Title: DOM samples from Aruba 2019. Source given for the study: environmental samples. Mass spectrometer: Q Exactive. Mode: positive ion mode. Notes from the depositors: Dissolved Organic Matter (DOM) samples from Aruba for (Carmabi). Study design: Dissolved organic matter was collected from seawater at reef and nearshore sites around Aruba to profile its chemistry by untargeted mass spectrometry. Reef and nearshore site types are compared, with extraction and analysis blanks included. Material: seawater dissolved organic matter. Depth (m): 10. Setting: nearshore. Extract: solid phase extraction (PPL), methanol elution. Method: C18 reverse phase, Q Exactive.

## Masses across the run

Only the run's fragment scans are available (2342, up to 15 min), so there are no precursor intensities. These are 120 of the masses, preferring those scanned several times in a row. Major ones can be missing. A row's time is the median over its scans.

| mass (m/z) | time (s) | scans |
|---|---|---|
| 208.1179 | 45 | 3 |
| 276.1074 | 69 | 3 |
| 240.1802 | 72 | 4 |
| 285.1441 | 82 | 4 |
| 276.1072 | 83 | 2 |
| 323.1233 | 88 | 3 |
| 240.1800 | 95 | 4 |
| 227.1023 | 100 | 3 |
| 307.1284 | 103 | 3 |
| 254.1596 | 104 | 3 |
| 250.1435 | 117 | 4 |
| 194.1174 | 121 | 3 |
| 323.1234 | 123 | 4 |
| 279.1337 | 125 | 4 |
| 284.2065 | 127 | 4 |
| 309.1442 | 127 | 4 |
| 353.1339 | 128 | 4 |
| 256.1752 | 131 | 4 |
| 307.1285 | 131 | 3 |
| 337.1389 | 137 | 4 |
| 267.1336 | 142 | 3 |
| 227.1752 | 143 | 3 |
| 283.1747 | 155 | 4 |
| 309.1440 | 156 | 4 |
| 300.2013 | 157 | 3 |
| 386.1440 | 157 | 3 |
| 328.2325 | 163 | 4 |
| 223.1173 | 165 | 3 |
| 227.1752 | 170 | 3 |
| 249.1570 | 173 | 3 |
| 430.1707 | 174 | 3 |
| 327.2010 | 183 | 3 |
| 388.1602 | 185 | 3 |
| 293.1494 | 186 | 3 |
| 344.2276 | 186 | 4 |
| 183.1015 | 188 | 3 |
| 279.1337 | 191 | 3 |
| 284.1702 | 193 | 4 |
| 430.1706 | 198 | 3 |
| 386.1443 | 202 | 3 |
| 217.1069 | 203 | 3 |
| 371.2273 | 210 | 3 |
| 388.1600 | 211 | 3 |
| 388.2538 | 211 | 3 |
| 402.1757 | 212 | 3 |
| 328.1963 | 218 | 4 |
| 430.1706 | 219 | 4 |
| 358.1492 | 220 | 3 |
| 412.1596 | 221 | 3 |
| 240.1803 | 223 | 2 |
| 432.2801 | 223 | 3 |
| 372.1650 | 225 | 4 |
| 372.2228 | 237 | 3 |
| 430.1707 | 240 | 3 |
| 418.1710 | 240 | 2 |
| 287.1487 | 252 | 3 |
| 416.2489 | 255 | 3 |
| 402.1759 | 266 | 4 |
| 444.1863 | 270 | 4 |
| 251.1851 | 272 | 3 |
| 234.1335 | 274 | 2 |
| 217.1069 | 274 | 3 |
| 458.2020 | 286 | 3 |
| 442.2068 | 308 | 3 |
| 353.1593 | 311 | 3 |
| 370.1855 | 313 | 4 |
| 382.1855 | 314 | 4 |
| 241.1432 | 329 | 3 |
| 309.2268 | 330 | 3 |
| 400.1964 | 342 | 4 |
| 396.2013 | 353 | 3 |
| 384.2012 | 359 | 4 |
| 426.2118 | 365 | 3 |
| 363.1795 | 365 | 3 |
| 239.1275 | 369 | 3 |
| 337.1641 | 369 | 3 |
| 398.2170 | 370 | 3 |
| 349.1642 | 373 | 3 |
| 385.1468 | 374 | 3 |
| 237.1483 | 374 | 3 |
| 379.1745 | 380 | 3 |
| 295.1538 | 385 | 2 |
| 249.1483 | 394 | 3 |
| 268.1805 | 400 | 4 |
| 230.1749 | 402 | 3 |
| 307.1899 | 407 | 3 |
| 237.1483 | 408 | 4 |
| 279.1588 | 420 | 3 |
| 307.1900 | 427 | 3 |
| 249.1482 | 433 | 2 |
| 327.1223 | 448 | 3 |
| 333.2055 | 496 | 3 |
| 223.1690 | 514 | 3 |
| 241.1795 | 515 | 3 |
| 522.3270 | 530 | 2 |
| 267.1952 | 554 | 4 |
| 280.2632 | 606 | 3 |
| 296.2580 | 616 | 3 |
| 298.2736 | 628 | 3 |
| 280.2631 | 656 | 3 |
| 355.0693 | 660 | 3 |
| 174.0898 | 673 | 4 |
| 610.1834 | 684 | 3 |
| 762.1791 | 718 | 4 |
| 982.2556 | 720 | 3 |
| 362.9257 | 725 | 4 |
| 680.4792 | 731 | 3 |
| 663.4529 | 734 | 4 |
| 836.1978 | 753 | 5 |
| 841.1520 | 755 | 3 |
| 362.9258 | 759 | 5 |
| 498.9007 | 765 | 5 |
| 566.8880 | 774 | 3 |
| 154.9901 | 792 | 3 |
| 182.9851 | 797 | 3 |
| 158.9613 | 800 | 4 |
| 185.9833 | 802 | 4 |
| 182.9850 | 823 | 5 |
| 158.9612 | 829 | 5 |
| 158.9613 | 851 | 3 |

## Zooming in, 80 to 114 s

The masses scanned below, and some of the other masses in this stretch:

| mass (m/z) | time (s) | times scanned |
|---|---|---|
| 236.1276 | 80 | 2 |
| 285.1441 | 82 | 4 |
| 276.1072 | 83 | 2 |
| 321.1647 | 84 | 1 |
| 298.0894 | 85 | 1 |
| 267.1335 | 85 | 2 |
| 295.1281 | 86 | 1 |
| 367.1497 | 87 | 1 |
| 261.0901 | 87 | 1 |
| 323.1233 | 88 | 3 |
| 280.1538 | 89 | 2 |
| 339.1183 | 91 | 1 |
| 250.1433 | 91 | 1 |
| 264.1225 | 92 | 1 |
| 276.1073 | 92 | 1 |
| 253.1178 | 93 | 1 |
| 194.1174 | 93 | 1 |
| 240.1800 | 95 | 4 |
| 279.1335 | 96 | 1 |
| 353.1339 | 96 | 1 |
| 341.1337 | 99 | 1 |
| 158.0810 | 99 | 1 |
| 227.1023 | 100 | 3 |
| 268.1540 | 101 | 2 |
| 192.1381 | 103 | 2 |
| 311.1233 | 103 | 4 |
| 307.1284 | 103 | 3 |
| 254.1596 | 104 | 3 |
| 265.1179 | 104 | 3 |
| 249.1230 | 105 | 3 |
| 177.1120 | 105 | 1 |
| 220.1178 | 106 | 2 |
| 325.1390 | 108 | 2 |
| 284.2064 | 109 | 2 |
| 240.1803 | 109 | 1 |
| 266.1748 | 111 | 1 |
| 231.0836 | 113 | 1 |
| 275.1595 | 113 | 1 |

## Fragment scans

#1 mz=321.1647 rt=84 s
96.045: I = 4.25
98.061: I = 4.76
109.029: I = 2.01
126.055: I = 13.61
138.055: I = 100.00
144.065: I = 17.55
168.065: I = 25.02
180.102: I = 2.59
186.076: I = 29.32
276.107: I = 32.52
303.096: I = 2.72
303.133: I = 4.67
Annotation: Composition C13H25N2O7+; not identified further. Likely class: Organooxygen compounds.
Fragment ions:
m/z 96.045 C5H6NO+
m/z 98.061 C5H8NO+
m/z 126.055 C6H8NO2+ loss of C7H17NO5
m/z 138.055 C7H8NO2+
m/z 144.065 C6H10NO3+ loss of C7H15NO4
m/z 168.065 C8H10NO3+
m/z 186.076 C8H12NO4+ loss of C5H13NO3
m/z 276.107 C11H18NO7+ loss of C2H7N

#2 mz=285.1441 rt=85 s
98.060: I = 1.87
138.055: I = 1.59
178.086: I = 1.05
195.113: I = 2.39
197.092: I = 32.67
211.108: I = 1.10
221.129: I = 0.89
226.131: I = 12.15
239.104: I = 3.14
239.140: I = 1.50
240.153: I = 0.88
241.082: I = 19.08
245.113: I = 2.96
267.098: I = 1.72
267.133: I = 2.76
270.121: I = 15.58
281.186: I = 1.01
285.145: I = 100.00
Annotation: Best structure, with high confidence: Palythene, CC=CNC1=C(OC)C(=NCC(=O)O)CC(O)(CO)C1 (C13H20N2O5, [M+H]+).
Ranked candidates for C13H20N2O5 [M+H]+:
0.95 Palythene, CC=CNC1=C(OC)C(=NCC(=O)O)CC(O)(CO)C1
0.05 other
Fragment ions:
m/z 98.060 C5H8NO+ loss of C8H13NO4
m/z 138.055 C7H8NO2+ loss of C6H13NO3
m/z 195.113 C10H15N2O2+ loss of C3H6O3
m/z 197.092 C9H13N2O3+ loss of C4H8O2
m/z 226.131 C11H18N2O3+•
m/z 239.140 C12H19N2O3+ loss of CH2O2
m/z 241.082 C10H13N2O5+ loss of C3H8
m/z 245.113 C10H17N2O5+ loss of C3H4
m/z 267.133 C13H19N2O4+ loss of H2O
m/z 270.121 C12H18N2O5+•
m/z 285.145 precursor

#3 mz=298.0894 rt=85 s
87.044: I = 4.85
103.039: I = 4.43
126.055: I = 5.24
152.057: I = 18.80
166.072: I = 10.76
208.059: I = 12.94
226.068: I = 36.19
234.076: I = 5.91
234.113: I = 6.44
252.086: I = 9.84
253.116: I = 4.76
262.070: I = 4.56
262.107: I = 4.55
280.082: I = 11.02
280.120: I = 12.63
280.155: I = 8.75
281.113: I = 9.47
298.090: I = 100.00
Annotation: Composition C11H17NNaO7+; not identified further.

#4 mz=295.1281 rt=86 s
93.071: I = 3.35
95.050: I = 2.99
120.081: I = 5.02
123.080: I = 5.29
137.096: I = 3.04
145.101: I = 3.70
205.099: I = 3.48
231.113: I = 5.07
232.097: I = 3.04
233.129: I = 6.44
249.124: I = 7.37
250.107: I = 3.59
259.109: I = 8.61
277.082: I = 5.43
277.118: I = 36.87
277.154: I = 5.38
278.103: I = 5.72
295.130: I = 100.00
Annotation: Composition C14H19N2O5+; not identified further.
Fragment ions:
m/z 93.071 C7H9+
m/z 95.050 C6H7O+
m/z 120.081 C8H10N+ loss of C6H9NO5
m/z 123.080 C8H11O+ loss of C6H8N2O4
m/z 137.096 C9H13O+ loss of C5H6N2O4
m/z 145.101 C11H13+ loss of C3H6N2O5
m/z 231.113 C13H15N2O2+ loss of CH2O2 + H2O
m/z 232.097 C13H14NO3+ loss of CH5NO2
m/z 233.129 C13H17N2O2+ loss of CH2O3
m/z 249.124 C13H17N2O3+ loss of CH2O2
m/z 250.107 C13H16NO4+ loss of CH3NO
m/z 277.118 C14H17N2O4+ loss of H2O
m/z 278.103 C14H16NO5+ loss of NH3
m/z 295.130 precursor

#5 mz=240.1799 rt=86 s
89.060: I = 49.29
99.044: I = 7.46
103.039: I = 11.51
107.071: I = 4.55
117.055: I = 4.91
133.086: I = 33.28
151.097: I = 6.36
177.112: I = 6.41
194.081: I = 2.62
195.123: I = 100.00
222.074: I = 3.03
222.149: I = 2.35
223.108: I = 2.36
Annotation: C10H26NO5+; most likely C10H22O5 as [M+NH4]+. No structure assigned. Likely class: Organooxygen compounds.
Ranked candidates for C10H22O5 [M+NH4]+:
0.43 3,6,9,12-Tetraoxatetradecan-1-ol, CCOCCOCCOCCOCCO
0.57 other
Fragment ions:
m/z 89.060 C4H9O2+
m/z 99.044 C5H7O2+
m/z 103.039 C4H7O3+
m/z 107.071 C4H11O3+ loss of C6H15NO2
m/z 117.055 C5H9O3+
m/z 151.097 C6H15O4+ loss of C4H11NO
m/z 177.112 C8H17O4+
m/z 195.123 C8H19O5+ loss of C2H7N

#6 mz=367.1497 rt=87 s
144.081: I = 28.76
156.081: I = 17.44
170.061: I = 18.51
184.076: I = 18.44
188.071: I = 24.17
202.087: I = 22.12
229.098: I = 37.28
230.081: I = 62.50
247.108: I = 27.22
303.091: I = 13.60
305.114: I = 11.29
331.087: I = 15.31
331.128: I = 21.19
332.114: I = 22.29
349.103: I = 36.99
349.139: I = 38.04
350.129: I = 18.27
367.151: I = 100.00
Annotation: Tentatively Tryptophan 2-C-mannoside, NC(Cc1c(C2OC(CO)C(O)C(O)C2O)[nH]c2ccccc12)C(=O)O (C17H22N2O7, [M+H]+).
Ranked candidates for C17H22N2O7 [M+H]+:
0.57 Tryptophan 2-C-mannoside, NC(Cc1c(C2OC(CO)C(O)C(O)C2O)[nH]c2ccccc12)C(=O)O
0.10 O=C(O)C1Cc2c([nH]c3ccccc23)C(C(O)C(O)C(O)C(O)CO)N1
0.06 1-beta-D-Glucopyranosyl-L-tryptophan, NC(Cc1cn(C2OC(CO)C(O)C(O)C2O)c2ccccc12)C(=O)O
0.27 other
Fragment ions:
m/z 144.081 C10H10N+
m/z 156.081 C11H10N+
m/z 170.061 C11H8NO+ loss of C6H15NO6
m/z 184.076 C12H10NO+ loss of C5H13NO6
m/z 188.071 C11H10NO2+ loss of C6H13NO5
m/z 202.087 C12H12NO2+ loss of C5H11NO5
m/z 229.098 C13H13N2O2+ loss of C4H10O5
m/z 230.081 C13H12NO3+ loss of C4H11NO4
m/z 247.108 C13H15N2O3+ loss of C4H8O4
m/z 305.114 C15H17N2O5+ loss of C2H6O2
m/z 331.128 C17H19N2O5+ loss of 2 H2O
m/z 332.114 C17H18NO6+ loss of H2O + NH3
m/z 349.139 C17H21N2O6+ loss of H2O
m/z 367.151 precursor

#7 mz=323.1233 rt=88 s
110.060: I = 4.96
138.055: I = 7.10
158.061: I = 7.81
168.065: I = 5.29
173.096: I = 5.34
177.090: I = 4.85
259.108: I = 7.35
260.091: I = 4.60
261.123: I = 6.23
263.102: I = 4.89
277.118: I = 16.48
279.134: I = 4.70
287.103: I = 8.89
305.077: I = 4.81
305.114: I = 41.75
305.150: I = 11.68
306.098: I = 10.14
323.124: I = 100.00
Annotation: Composition C15H19N2O6+; not identified further.
Fragment ions:
m/z 110.060 C6H8NO+
m/z 138.055 C7H8NO2+ loss of C8H11NO4
m/z 158.061 C10H8NO+ loss of C5H11NO5
m/z 168.065 C8H10NO3+ loss of C7H9NO3
m/z 173.096 C12H13O+ loss of C3H6N2O5
m/z 177.090 C11H13O2+ loss of C4H6N2O4
m/z 259.108 C14H15N2O3+ loss of CH2O2 + H2O
m/z 260.091 C14H14NO4+ loss of CH5NO2
m/z 261.123 C14H17N2O3+ loss of CH2O3
m/z 263.102 C13H15N2O4+ loss of C2H4O2
m/z 277.118 C14H17N2O4+ loss of CH2O2
m/z 279.134 C14H19N2O4+ loss of CO2
m/z 287.103 C15H15N2O4+ loss of 2 H2O
m/z 305.114 C15H17N2O5+ loss of H2O
m/z 306.098 C15H16NO6+ loss of NH3
m/z 323.124 precursor

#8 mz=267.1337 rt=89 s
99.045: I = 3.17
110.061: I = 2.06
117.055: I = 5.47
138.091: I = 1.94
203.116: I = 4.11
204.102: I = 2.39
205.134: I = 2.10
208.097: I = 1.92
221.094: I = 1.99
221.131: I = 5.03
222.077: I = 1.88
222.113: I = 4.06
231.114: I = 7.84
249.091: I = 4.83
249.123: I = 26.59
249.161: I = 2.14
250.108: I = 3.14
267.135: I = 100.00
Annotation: Ion formula probably C13H19N2O4+.
Fragment ions:
m/z 99.045 C5H7O2+ loss of C8H12N2O2
m/z 110.061 C6H8NO+ loss of C7H11NO3
m/z 117.055 C5H9O3+ loss of C8H10N2O
m/z 138.091 C8H12NO+ loss of C5H7NO3
m/z 204.102 C12H14NO2+ loss of CH5NO2
m/z 205.134 C12H17N2O+ loss of CH2O3
m/z 208.097 C11H14NO3+ loss of C2H5NO
m/z 222.113 C12H16NO3+ loss of CH3NO
m/z 249.123 C13H17N2O3+ loss of H2O
m/z 250.108 C13H16NO4+ loss of NH3
m/z 267.135 precursor

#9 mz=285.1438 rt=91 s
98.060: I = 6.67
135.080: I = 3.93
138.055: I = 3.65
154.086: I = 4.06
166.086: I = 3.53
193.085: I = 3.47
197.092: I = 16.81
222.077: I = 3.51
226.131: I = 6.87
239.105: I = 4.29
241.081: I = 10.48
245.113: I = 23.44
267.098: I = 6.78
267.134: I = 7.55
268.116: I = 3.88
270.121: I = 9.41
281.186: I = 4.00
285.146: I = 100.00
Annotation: C13H21N2O5+; most likely C13H20N2O5 as [M+H]+. No structure assigned. Likely class: Carboxylic acids and derivatives.
Ranked candidates for C13H20N2O5 [M+H]+:
0.21 Palythene, CC=CNC1=C(OC)C(=NCC(=O)O)CC(O)(CO)C1
0.79 other
Fragment ions:
m/z 98.060 C5H8NO+ loss of C8H13NO4
m/z 135.080 C9H11O+ loss of C4H10N2O4
m/z 138.055 C7H8NO2+ loss of C6H13NO3
m/z 154.086 C8H12NO2+ loss of C5H9NO3
m/z 166.086 C9H12NO2+ loss of C4H9NO3
m/z 193.085 C11H13O3+ loss of C2H8N2O2
m/z 197.092 C9H13N2O3+ loss of C4H8O2
m/z 222.077 C11H12NO4+
m/z 226.131 C11H18N2O3+•
m/z 241.081 C10H13N2O5+ loss of C3H8
m/z 245.113 C10H17N2O5+ loss of C3H4
m/z 267.134 C13H19N2O4+ loss of H2O
m/z 270.121 C12H18N2O5+•
m/z 285.146 precursor

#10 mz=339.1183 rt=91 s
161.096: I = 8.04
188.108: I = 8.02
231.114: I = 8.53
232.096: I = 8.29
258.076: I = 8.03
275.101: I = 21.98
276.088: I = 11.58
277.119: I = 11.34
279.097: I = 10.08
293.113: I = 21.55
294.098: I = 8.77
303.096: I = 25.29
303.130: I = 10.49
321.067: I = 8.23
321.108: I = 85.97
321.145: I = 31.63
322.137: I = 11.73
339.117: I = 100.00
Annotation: C15H19N2O7+; most likely C15H18N2O7 as [M+H]+. No structure assigned.
Fragment ions:
m/z 161.096 C11H13O+ loss of C4H6N2O6
m/z 188.108 C12H14NO+ loss of C3H5NO6
m/z 231.114 C13H15N2O2+ loss of C2H4O5
m/z 232.096 C13H14NO3+ loss of C2H5NO4
m/z 258.076 C14H12NO4+
m/z 277.119 C14H17N2O4+ loss of CH2O3
m/z 293.113 C14H17N2O5+ loss of CH2O2
m/z 294.098 C14H16NO6+ loss of CH3NO
m/z 321.108 C15H17N2O6+ loss of H2O
m/z 339.117 precursor

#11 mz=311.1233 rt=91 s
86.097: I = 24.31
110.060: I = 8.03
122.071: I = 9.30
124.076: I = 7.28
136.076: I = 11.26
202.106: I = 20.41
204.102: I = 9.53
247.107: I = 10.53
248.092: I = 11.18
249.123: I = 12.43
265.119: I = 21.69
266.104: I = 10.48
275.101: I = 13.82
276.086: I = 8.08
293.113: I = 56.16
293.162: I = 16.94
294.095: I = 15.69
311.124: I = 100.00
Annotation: Composition C14H19N2O6+; not identified further.
Fragment ions:
m/z 86.097 C5H12N+
m/z 110.060 C6H8NO+
m/z 124.076 C7H10NO+ loss of C7H9NO5
m/z 136.076 C8H10NO+ loss of C6H9NO5
m/z 204.102 C12H14NO2+ loss of C2H5NO4
m/z 247.107 C13H15N2O3+ loss of CH2O2 + H2O
m/z 248.092 C13H14NO4+ loss of CH5NO2
m/z 249.123 C13H17N2O3+ loss of CH2O3
m/z 265.119 C13H17N2O4+ loss of CH2O2
m/z 276.086 C14H14NO5+ loss of H2O + NH3
m/z 293.113 C14H17N2O5+ loss of H2O
m/z 311.124 precursor

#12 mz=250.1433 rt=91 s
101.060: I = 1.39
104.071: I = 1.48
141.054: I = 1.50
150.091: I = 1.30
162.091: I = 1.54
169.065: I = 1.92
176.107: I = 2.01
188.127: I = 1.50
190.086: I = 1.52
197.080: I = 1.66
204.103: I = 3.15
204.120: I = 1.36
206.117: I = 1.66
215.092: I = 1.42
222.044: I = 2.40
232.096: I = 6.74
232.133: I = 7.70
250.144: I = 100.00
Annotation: Composition C14H20NO3+; not identified further.
Fragment ions:
m/z 101.060 C5H9O2+ loss of C9H11NO
m/z 104.071 C4H10NO2+ loss of C10H10O
m/z 141.054 C7H9O3+ loss of C7H11N
m/z 150.091 C9H12NO+ loss of C5H8O2
m/z 162.091 C10H12NO+ loss of C4H8O2
m/z 169.065 C12H9O+
m/z 176.107 C11H14NO+ loss of C3H6O2
m/z 190.086 C11H12NO2+ loss of C3H8O
m/z 204.103 C12H14NO2+ loss of C2H6O
m/z 206.117 C12H16NO2+ loss of C2H4O
m/z 232.133 C14H18NO2+ loss of H2O
m/z 250.144 precursor

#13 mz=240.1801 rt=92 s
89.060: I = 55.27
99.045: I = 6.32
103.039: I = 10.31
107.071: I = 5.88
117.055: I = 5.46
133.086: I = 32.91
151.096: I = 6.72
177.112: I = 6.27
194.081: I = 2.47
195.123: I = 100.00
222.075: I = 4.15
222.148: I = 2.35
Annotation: C10H26NO5+; most likely C10H22O5 as [M+NH4]+. No structure assigned. Likely class: Organooxygen compounds.
Ranked candidates for C10H22O5 [M+NH4]+:
0.43 3,6,9,12-Tetraoxatetradecan-1-ol, CCOCCOCCOCCOCCO
0.57 other
Fragment ions:
m/z 89.060 C4H9O2+
m/z 99.045 C5H7O2+
m/z 103.039 C4H7O3+
m/z 107.071 C4H11O3+ loss of C6H15NO2
m/z 117.055 C5H9O3+
m/z 151.096 C6H15O4+ loss of C4H11NO
m/z 177.112 C8H17O4+
m/z 195.123 C8H19O5+ loss of C2H7N

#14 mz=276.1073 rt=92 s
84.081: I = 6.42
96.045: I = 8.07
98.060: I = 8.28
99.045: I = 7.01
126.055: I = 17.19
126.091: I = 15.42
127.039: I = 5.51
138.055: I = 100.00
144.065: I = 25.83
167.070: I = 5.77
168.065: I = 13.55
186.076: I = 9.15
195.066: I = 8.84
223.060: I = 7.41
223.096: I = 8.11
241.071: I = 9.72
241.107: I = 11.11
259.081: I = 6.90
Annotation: Composition C11H18NO7+; not identified further. Likely class: Organooxygen compounds.
Fragment ions:
m/z 84.081 C5H10N+ loss of C6H8O7
m/z 96.045 C5H6NO+ loss of C6H12O6
m/z 98.060 C5H8NO+ loss of C6H10O6
m/z 99.045 C5H7O2+ loss of C6H11NO5
m/z 126.055 C6H8NO2+ loss of C5H10O5
m/z 126.091 C7H12NO+ loss of C4H6O6
m/z 127.039 C6H7O3+ loss of C5H11NO4
m/z 138.055 C7H8NO2+ loss of C4H10O5
m/z 144.065 C6H10NO3+ loss of C5H8O4
m/z 167.070 C9H11O3+ loss of C2H7NO4
m/z 168.065 C8H10NO3+ loss of C3H8O4
m/z 186.076 C8H12NO4+ loss of C3H6O3
m/z 195.066 C10H11O4+
m/z 223.060 C11H11O5+ loss of 2 H2O + NH3
m/z 241.071 C11H13O6+ loss of H2O + NH3
m/z 259.081 C11H15O7+ loss of NH3

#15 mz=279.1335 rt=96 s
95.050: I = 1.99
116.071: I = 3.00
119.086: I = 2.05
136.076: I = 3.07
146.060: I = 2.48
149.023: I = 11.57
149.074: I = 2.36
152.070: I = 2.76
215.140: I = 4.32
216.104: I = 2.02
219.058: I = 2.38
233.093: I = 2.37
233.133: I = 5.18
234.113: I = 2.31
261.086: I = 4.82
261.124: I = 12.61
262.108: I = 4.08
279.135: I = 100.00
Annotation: Ion formula probably C14H19N2O4+.
Fragment ions:
m/z 95.050 C6H7O+ loss of C8H12N2O3
m/z 116.071 C5H10NO2+ loss of C9H9NO2
m/z 119.086 C9H11+ loss of C5H8N2O4
m/z 136.076 C8H10NO+ loss of C6H9NO3
m/z 146.060 C9H8NO+ loss of C5H11NO3
m/z 149.023 C8H5O3+ loss of C6H14N2O
m/z 152.070 C8H10NO2+ loss of C6H9NO2
m/z 233.093 C12H13N2O3+ loss of C2H6O
m/z 234.113 C13H16NO3+ loss of CH3NO
m/z 261.124 C14H17N2O3+ loss of H2O
m/z 262.108 C14H16NO4+ loss of NH3
m/z 279.135 precursor

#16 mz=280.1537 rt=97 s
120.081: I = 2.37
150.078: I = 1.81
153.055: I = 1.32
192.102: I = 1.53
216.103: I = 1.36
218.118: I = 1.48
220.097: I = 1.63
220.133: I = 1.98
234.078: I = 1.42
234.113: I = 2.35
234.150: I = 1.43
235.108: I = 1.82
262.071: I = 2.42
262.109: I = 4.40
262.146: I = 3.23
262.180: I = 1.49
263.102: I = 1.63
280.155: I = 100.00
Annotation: Ion formula probably C15H22NO4+.
Fragment ions:
m/z 120.081 C8H10N+ loss of C7H12O4
m/z 153.055 C8H9O3+ loss of C7H13NO
m/z 192.102 C11H14NO2+ loss of C4H8O2
m/z 218.118 C13H16NO2+ loss of C2H6O2
m/z 220.097 C12H14NO3+ loss of C3H8O
m/z 220.133 C13H18NO2+ loss of C2H4O2
m/z 234.113 C13H16NO3+ loss of C2H6O
m/z 280.155 precursor

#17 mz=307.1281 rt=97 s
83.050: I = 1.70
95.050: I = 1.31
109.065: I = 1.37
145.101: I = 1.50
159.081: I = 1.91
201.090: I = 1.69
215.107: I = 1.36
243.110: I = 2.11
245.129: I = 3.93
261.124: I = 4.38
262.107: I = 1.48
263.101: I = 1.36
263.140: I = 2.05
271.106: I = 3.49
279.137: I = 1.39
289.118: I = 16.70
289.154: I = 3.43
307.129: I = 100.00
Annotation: Composition C15H19N2O5+; not identified further.
Fragment ions:
m/z 83.050 C5H7O+
m/z 95.050 C6H7O+
m/z 109.065 C7H9O+ loss of C8H10N2O4
m/z 145.101 C11H13+ loss of C4H6N2O5
m/z 159.081 C11H11O+ loss of C4H8N2O4
m/z 201.090 C13H13O2+ loss of C2H6N2O3
m/z 215.107 C14H15O2+ loss of CH4N2O3
m/z 243.110 C11H17NO5+•
m/z 245.129 C14H17N2O2+ loss of CH2O3
m/z 261.124 C14H17N2O3+ loss of CH2O2
m/z 262.107 C14H16NO4+ loss of CH3NO
m/z 263.140 C14H19N2O3+ loss of CO2
m/z 289.118 C15H17N2O4+ loss of H2O
m/z 307.129 precursor

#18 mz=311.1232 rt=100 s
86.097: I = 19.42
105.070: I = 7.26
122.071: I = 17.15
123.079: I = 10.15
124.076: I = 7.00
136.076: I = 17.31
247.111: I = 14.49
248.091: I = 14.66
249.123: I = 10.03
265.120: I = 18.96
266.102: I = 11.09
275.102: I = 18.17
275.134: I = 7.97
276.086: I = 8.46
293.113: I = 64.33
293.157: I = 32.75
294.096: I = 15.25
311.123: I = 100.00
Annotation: Composition C14H19N2O6+; not identified further.
Fragment ions:
m/z 86.097 C5H12N+
m/z 105.070 C8H9+
m/z 124.076 C7H10NO+ loss of C7H9NO5
m/z 136.076 C8H10NO+ loss of C6H9NO5
m/z 248.091 C13H14NO4+ loss of CH5NO2
m/z 249.123 C13H17N2O3+ loss of CH2O3
m/z 266.102 C13H16NO5+ loss of CH3NO
m/z 276.086 C14H14NO5+ loss of H2O + NH3
m/z 293.113 C14H17N2O5+ loss of H2O
m/z 311.123 precursor

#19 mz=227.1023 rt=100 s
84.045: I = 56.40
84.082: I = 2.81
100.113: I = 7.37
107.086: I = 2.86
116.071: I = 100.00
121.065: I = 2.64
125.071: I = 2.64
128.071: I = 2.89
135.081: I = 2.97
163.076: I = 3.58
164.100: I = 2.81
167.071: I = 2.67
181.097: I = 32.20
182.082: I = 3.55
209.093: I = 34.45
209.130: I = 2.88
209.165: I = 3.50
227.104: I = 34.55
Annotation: Composition C10H15N2O4+; not identified further. Likely class: Carboxylic acids and derivatives.
Fragment ions:
m/z 84.045 C4H6NO+ loss of C6H9NO3
m/z 116.071 C5H10NO2+ loss of C5H5NO2
m/z 181.097 C9H13N2O2+ loss of CH2O2
m/z 209.093 C10H13N2O3+ loss of H2O
m/z 227.104 precursor

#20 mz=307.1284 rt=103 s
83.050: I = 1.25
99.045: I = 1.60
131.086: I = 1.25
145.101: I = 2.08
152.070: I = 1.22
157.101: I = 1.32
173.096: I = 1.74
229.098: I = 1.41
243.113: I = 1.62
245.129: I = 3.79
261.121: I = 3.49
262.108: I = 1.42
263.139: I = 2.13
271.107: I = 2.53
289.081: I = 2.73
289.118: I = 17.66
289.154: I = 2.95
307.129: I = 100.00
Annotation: Composition C15H19N2O5+; not identified further.
Fragment ions:
m/z 83.050 C5H7O+
m/z 99.045 C5H7O2+
m/z 131.086 C10H11+ loss of C5H8N2O5
m/z 145.101 C11H13+ loss of C4H6N2O5
m/z 152.070 C8H10NO2+ loss of C7H9NO3
m/z 157.101 C12H13+ loss of C3H6N2O5
m/z 173.096 C12H13O+ loss of C3H6N2O4
m/z 229.098 C13H13N2O2+ loss of C2H6O3
m/z 243.113 C14H15N2O2+ loss of CH2O2 + H2O
m/z 245.129 C14H17N2O2+ loss of CH2O3
m/z 262.108 C14H16NO4+ loss of CH3NO
m/z 263.139 C14H19N2O3+ loss of CO2
m/z 271.107 C15H15N2O3+ loss of 2 H2O
m/z 289.118 C15H17N2O4+ loss of H2O
m/z 307.129 precursor

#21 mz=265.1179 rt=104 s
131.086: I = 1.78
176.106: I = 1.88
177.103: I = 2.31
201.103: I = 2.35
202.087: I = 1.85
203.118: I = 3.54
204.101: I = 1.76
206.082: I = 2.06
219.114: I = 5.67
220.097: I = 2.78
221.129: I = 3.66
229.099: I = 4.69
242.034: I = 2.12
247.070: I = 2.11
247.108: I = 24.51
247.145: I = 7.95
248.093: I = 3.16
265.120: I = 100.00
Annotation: Composition C13H17N2O4+; not identified further.
Fragment ions:
m/z 131.086 C10H11+ loss of C3H6N2O4
m/z 177.103 C10H13N2O+ loss of C3H4O3
m/z 201.103 C12H13N2O+ loss of CH2O2 + H2O
m/z 202.087 C12H12NO2+ loss of CH5NO2
m/z 203.118 C12H15N2O+ loss of CH2O3
m/z 204.101 C12H14NO2+ loss of CH3NO2
m/z 206.082 C11H12NO3+ loss of C2H5NO
m/z 219.114 C12H15N2O2+ loss of CH2O2
m/z 220.097 C12H14NO3+ loss of CH3NO
m/z 221.129 C12H17N2O2+ loss of CO2
m/z 247.108 C13H15N2O3+ loss of H2O
m/z 265.120 precursor

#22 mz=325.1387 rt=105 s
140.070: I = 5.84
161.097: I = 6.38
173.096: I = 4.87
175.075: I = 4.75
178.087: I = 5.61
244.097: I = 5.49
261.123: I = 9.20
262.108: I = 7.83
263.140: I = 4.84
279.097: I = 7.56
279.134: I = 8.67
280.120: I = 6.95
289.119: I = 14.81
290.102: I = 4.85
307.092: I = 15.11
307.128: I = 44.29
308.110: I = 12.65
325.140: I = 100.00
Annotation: Composition C15H21N2O6+; not identified further.
Fragment ions:
m/z 140.070 C7H10NO2+ loss of C8H11NO4
m/z 161.097 C11H13O+ loss of C4H8N2O5
m/z 173.096 C12H13O+ loss of C3H8N2O5
m/z 175.075 C11H11O2+ loss of C4H10N2O4
m/z 178.087 C10H12NO2+ loss of C5H9NO4
m/z 244.097 C14H14NO3+
m/z 261.123 C14H17N2O3+ loss of CH2O2 + H2O
m/z 262.108 C14H16NO4+ loss of CH5NO2
m/z 263.140 C14H19N2O3+ loss of CH2O3
m/z 279.134 C14H19N2O4+ loss of CH2O2
m/z 289.119 C15H17N2O4+ loss of 2 H2O
m/z 290.102 C15H16NO5+ loss of H2O + NH3
m/z 307.128 C15H19N2O5+ loss of H2O
m/z 325.140 precursor

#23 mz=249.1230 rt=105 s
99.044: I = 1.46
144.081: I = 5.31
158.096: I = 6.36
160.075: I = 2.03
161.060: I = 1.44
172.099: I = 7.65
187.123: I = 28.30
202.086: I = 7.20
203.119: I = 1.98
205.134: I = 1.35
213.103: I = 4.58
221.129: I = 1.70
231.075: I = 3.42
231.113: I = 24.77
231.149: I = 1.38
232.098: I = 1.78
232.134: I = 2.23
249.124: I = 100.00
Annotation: Composition C13H17N2O3+; not identified further.
Fragment ions:
m/z 99.044 C5H7O2+ loss of C8H10N2O
m/z 144.081 C10H10N+ loss of C3H7NO3
m/z 158.096 C11H12N+ loss of C2H5NO3
m/z 160.075 C10H10NO+ loss of C3H7NO2
m/z 161.060 C10H9O2+ loss of C3H8N2O
m/z 172.099 C11H12N2+•
m/z 187.123 C12H15N2+ loss of CH2O3
m/z 202.086 C12H12NO2+ loss of CH5NO
m/z 205.134 C12H17N2O+ loss of CO2
m/z 213.103 C13H13N2O+ loss of 2 H2O
m/z 221.129 C12H17N2O2+ loss of CO
m/z 231.113 C13H15N2O2+ loss of H2O
m/z 232.098 C13H14NO3+ loss of NH3
m/z 249.124 precursor

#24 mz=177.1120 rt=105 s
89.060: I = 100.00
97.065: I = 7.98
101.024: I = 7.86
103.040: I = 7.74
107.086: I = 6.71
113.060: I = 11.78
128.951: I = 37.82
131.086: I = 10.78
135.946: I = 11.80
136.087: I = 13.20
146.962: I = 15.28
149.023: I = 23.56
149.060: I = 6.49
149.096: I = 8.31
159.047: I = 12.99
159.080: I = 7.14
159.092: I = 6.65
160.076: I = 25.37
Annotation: Composition C8H17O4+; not identified further.

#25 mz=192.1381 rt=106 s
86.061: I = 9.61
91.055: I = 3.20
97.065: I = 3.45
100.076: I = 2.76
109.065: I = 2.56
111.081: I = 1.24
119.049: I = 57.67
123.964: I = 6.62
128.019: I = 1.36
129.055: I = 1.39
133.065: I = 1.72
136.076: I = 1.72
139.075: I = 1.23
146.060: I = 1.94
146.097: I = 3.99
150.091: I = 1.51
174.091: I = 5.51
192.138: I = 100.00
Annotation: Tentatively DEET, CCN(CC)C(=O)c1cccc(C)c1 (C12H17NO, [M+H]+). Likely class: Benzene and substituted derivatives.
Ranked candidates for C12H17NO [M+H]+:
0.58 DEET, CCN(CC)C(=O)c1cccc(C)c1
0.42 other
Fragment ions:
m/z 86.061 C4H8NO+ loss of C8H10
m/z 91.055 C7H7+ loss of C5H11NO
m/z 97.065 C6H9O+ loss of C6H9N
m/z 100.076 C5H10NO+ loss of C7H8
m/z 109.065 C7H9O+ loss of C5H9N
m/z 119.049 C8H7O+ loss of C4H11N
m/z 146.097 C10H12N+ loss of C2H6O
m/z 192.138 precursor

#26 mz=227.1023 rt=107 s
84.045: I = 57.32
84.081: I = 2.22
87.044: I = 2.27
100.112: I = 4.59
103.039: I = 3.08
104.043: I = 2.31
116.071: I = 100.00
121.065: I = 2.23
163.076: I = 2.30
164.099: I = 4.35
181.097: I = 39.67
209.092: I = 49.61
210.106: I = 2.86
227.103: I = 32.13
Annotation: C10H15N2O4+; most likely C10H14N2O4 as [M+H]+. No structure assigned. Likely class: Carboxylic acids and derivatives.
Fragment ions:
m/z 84.045 C4H6NO+ loss of C6H9NO3
m/z 116.071 C5H10NO2+ loss of C5H5NO2
m/z 181.097 C9H13N2O2+ loss of CH2O2
m/z 209.092 C10H13N2O3+ loss of H2O
m/z 227.103 precursor

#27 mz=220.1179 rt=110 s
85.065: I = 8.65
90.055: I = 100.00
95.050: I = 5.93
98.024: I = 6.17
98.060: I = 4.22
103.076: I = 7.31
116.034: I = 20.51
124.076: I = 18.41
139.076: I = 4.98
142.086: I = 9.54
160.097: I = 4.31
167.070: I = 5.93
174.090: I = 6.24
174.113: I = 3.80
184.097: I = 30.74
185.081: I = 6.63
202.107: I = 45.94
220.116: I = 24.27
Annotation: [M+H]+ of pantothenic acid (C9H17NO5); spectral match. CC(C)(CO)C(O)C(=O)NCCC(=O)O Regioisomers cannot be ruled out by MS2. Class: Organooxygen compounds.
Fragment ions:
m/z 85.065 C5H9O+ loss of C4H9NO4
m/z 90.055 C3H8NO2+ loss of C6H10O3
m/z 95.050 C6H7O+
m/z 98.024 C4H4NO2+
m/z 103.076 C5H11O2+ (*C(O)C(C)(C)CO)
m/z 116.034 C4H6NO3+ (*C(=O)NCCC(=O)O)
m/z 124.076 C7H10NO+
m/z 142.086 C7H12NO2+ loss of C2H6O3
m/z 160.097 C7H14NO3+ (*CNC(=O)C(O)C(C)(C)CO)
m/z 174.113 C8H16NO3+ loss of CH2O2
m/z 184.097 C9H14NO3+ loss of 2 H2O
m/z 202.107 C9H16NO4+ loss of H2O
m/z 220.116 precursor

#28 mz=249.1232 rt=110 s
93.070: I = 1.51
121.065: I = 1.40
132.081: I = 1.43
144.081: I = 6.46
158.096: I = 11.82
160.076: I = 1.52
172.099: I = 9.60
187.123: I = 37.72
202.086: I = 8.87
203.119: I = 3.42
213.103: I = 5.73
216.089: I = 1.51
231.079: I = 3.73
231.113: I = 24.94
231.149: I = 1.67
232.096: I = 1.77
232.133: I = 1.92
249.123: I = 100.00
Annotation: Composition C13H17N2O3+; not identified further.
Fragment ions:
m/z 144.081 C10H10N+ loss of C3H7NO3
m/z 158.096 C11H12N+ loss of C2H5NO3
m/z 160.076 C10H10NO+ loss of C3H7NO2
m/z 172.099 C11H12N2+•
m/z 187.123 C12H15N2+ loss of CH2O3
m/z 202.086 C12H12NO2+ loss of CH5NO
m/z 203.119 C12H15N2O+ loss of CH2O2
m/z 213.103 C13H13N2O+ loss of 2 H2O
m/z 231.113 C13H15N2O2+ loss of H2O
m/z 232.096 C13H14NO3+ loss of NH3
m/z 249.123 precursor

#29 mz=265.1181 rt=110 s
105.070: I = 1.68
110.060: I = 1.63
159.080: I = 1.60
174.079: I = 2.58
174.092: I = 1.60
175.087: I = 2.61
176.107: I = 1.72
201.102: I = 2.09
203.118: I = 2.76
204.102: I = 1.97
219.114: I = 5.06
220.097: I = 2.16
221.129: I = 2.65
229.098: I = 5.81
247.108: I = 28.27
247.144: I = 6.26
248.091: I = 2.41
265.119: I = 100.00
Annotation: Composition C13H17N2O4+; not identified further.
Fragment ions:
m/z 105.070 C8H9+ loss of C5H8N2O4
m/z 110.060 C6H8NO+ loss of C7H9NO3
m/z 159.080 C11H11O+ loss of C2H6N2O3
m/z 174.092 C11H12NO+ loss of C2H5NO3
m/z 175.087 C10H11N2O+ loss of C3H6O3
m/z 176.107 C11H14NO+ loss of C2H3NO3
m/z 201.102 C12H13N2O+ loss of CH2O2 + H2O
m/z 203.118 C12H15N2O+ loss of CH2O3
m/z 204.102 C12H14NO2+ loss of CH3NO2
m/z 220.097 C12H14NO3+ loss of CH3NO
m/z 221.129 C12H17N2O2+ loss of CO2
m/z 247.108 C13H15N2O3+ loss of H2O
m/z 248.091 C13H14NO4+ loss of NH3
m/z 265.119 precursor

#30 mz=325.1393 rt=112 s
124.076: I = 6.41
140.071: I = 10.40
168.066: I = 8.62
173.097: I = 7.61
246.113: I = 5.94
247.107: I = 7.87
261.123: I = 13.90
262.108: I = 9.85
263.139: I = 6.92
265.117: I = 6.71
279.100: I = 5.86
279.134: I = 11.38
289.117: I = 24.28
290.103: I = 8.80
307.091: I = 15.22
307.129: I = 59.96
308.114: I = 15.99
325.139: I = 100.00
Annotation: Composition C15H21N2O6+; not identified further.
Fragment ions:
m/z 124.076 C7H10NO+
m/z 140.071 C7H10NO2+ loss of C8H11NO4
m/z 168.066 C8H10NO3+ loss of C7H11NO3
m/z 173.097 C12H13O+ loss of C3H8N2O5
m/z 246.113 C14H16NO3+ loss of CH5NO3
m/z 247.107 C13H15N2O3+ loss of C2H6O3
m/z 261.123 C14H17N2O3+ loss of CH2O2 + H2O
m/z 262.108 C14H16NO4+ loss of CH5NO2
m/z 263.139 C14H19N2O3+ loss of CH2O3
m/z 279.134 C14H19N2O4+ loss of CH2O2
m/z 290.103 C15H16NO5+ loss of H2O + NH3
m/z 307.129 C15H19N2O5+ loss of H2O
m/z 325.139 precursor

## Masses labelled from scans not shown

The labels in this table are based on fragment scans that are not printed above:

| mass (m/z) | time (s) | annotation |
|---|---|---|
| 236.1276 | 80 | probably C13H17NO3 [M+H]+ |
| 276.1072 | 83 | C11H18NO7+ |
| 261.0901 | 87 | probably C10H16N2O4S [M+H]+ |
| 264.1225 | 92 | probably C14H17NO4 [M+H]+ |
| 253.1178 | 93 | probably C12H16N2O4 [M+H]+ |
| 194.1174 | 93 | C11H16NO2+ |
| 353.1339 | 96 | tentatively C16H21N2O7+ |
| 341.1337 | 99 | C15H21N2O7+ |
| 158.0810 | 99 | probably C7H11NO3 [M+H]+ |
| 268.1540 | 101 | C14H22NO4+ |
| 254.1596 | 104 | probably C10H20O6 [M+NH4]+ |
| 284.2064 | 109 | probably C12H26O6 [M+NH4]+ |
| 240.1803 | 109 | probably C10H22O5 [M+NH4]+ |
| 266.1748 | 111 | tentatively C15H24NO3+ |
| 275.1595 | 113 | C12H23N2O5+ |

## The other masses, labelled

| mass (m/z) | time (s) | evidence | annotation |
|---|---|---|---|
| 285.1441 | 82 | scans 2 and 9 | Palythene, C13H20N2O5 [M+H]+ |
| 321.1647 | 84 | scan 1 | C13H25N2O7+ |
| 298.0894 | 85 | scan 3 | probably C11H17NNaO7+ |
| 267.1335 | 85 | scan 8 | tentatively C13H19N2O4+ |
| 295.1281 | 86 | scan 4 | C14H19N2O5+ |
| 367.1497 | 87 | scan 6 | tentatively Tryptophan 2-C-mannoside, C17H22N2O7 [M+H]+ |
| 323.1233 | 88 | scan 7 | C15H19N2O6+ |
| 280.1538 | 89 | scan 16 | tentatively C15H22NO4+ |
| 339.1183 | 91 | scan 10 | probably C15H18N2O7 [M+H]+ |
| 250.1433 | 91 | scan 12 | C14H20NO3+ |
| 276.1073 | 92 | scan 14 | C11H18NO7+ |
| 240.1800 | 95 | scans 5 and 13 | probably C10H22O5 [M+NH4]+ |
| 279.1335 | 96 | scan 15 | tentatively C14H19N2O4+ |
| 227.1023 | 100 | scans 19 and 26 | probably C10H14N2O4 [M+H]+ |
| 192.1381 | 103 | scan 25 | tentatively DEET, C12H17NO [M+H]+ |
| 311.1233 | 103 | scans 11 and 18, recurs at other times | C14H19N2O6+ (perhaps background, or a peak's tail) |
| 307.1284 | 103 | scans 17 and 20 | C15H19N2O5+ |
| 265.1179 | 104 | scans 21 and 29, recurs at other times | C13H17N2O4+ (perhaps background, or a peak's tail) |
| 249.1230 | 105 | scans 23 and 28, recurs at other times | C13H17N2O3+ (perhaps background, or a peak's tail) |
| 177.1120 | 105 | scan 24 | probably C8H17O4+ |
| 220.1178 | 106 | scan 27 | putatively pantothenic acid, C9H17NO5 [M+H]+ |
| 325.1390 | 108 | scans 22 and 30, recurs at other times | C15H21N2O6+ (perhaps background, or a peak's tail) |
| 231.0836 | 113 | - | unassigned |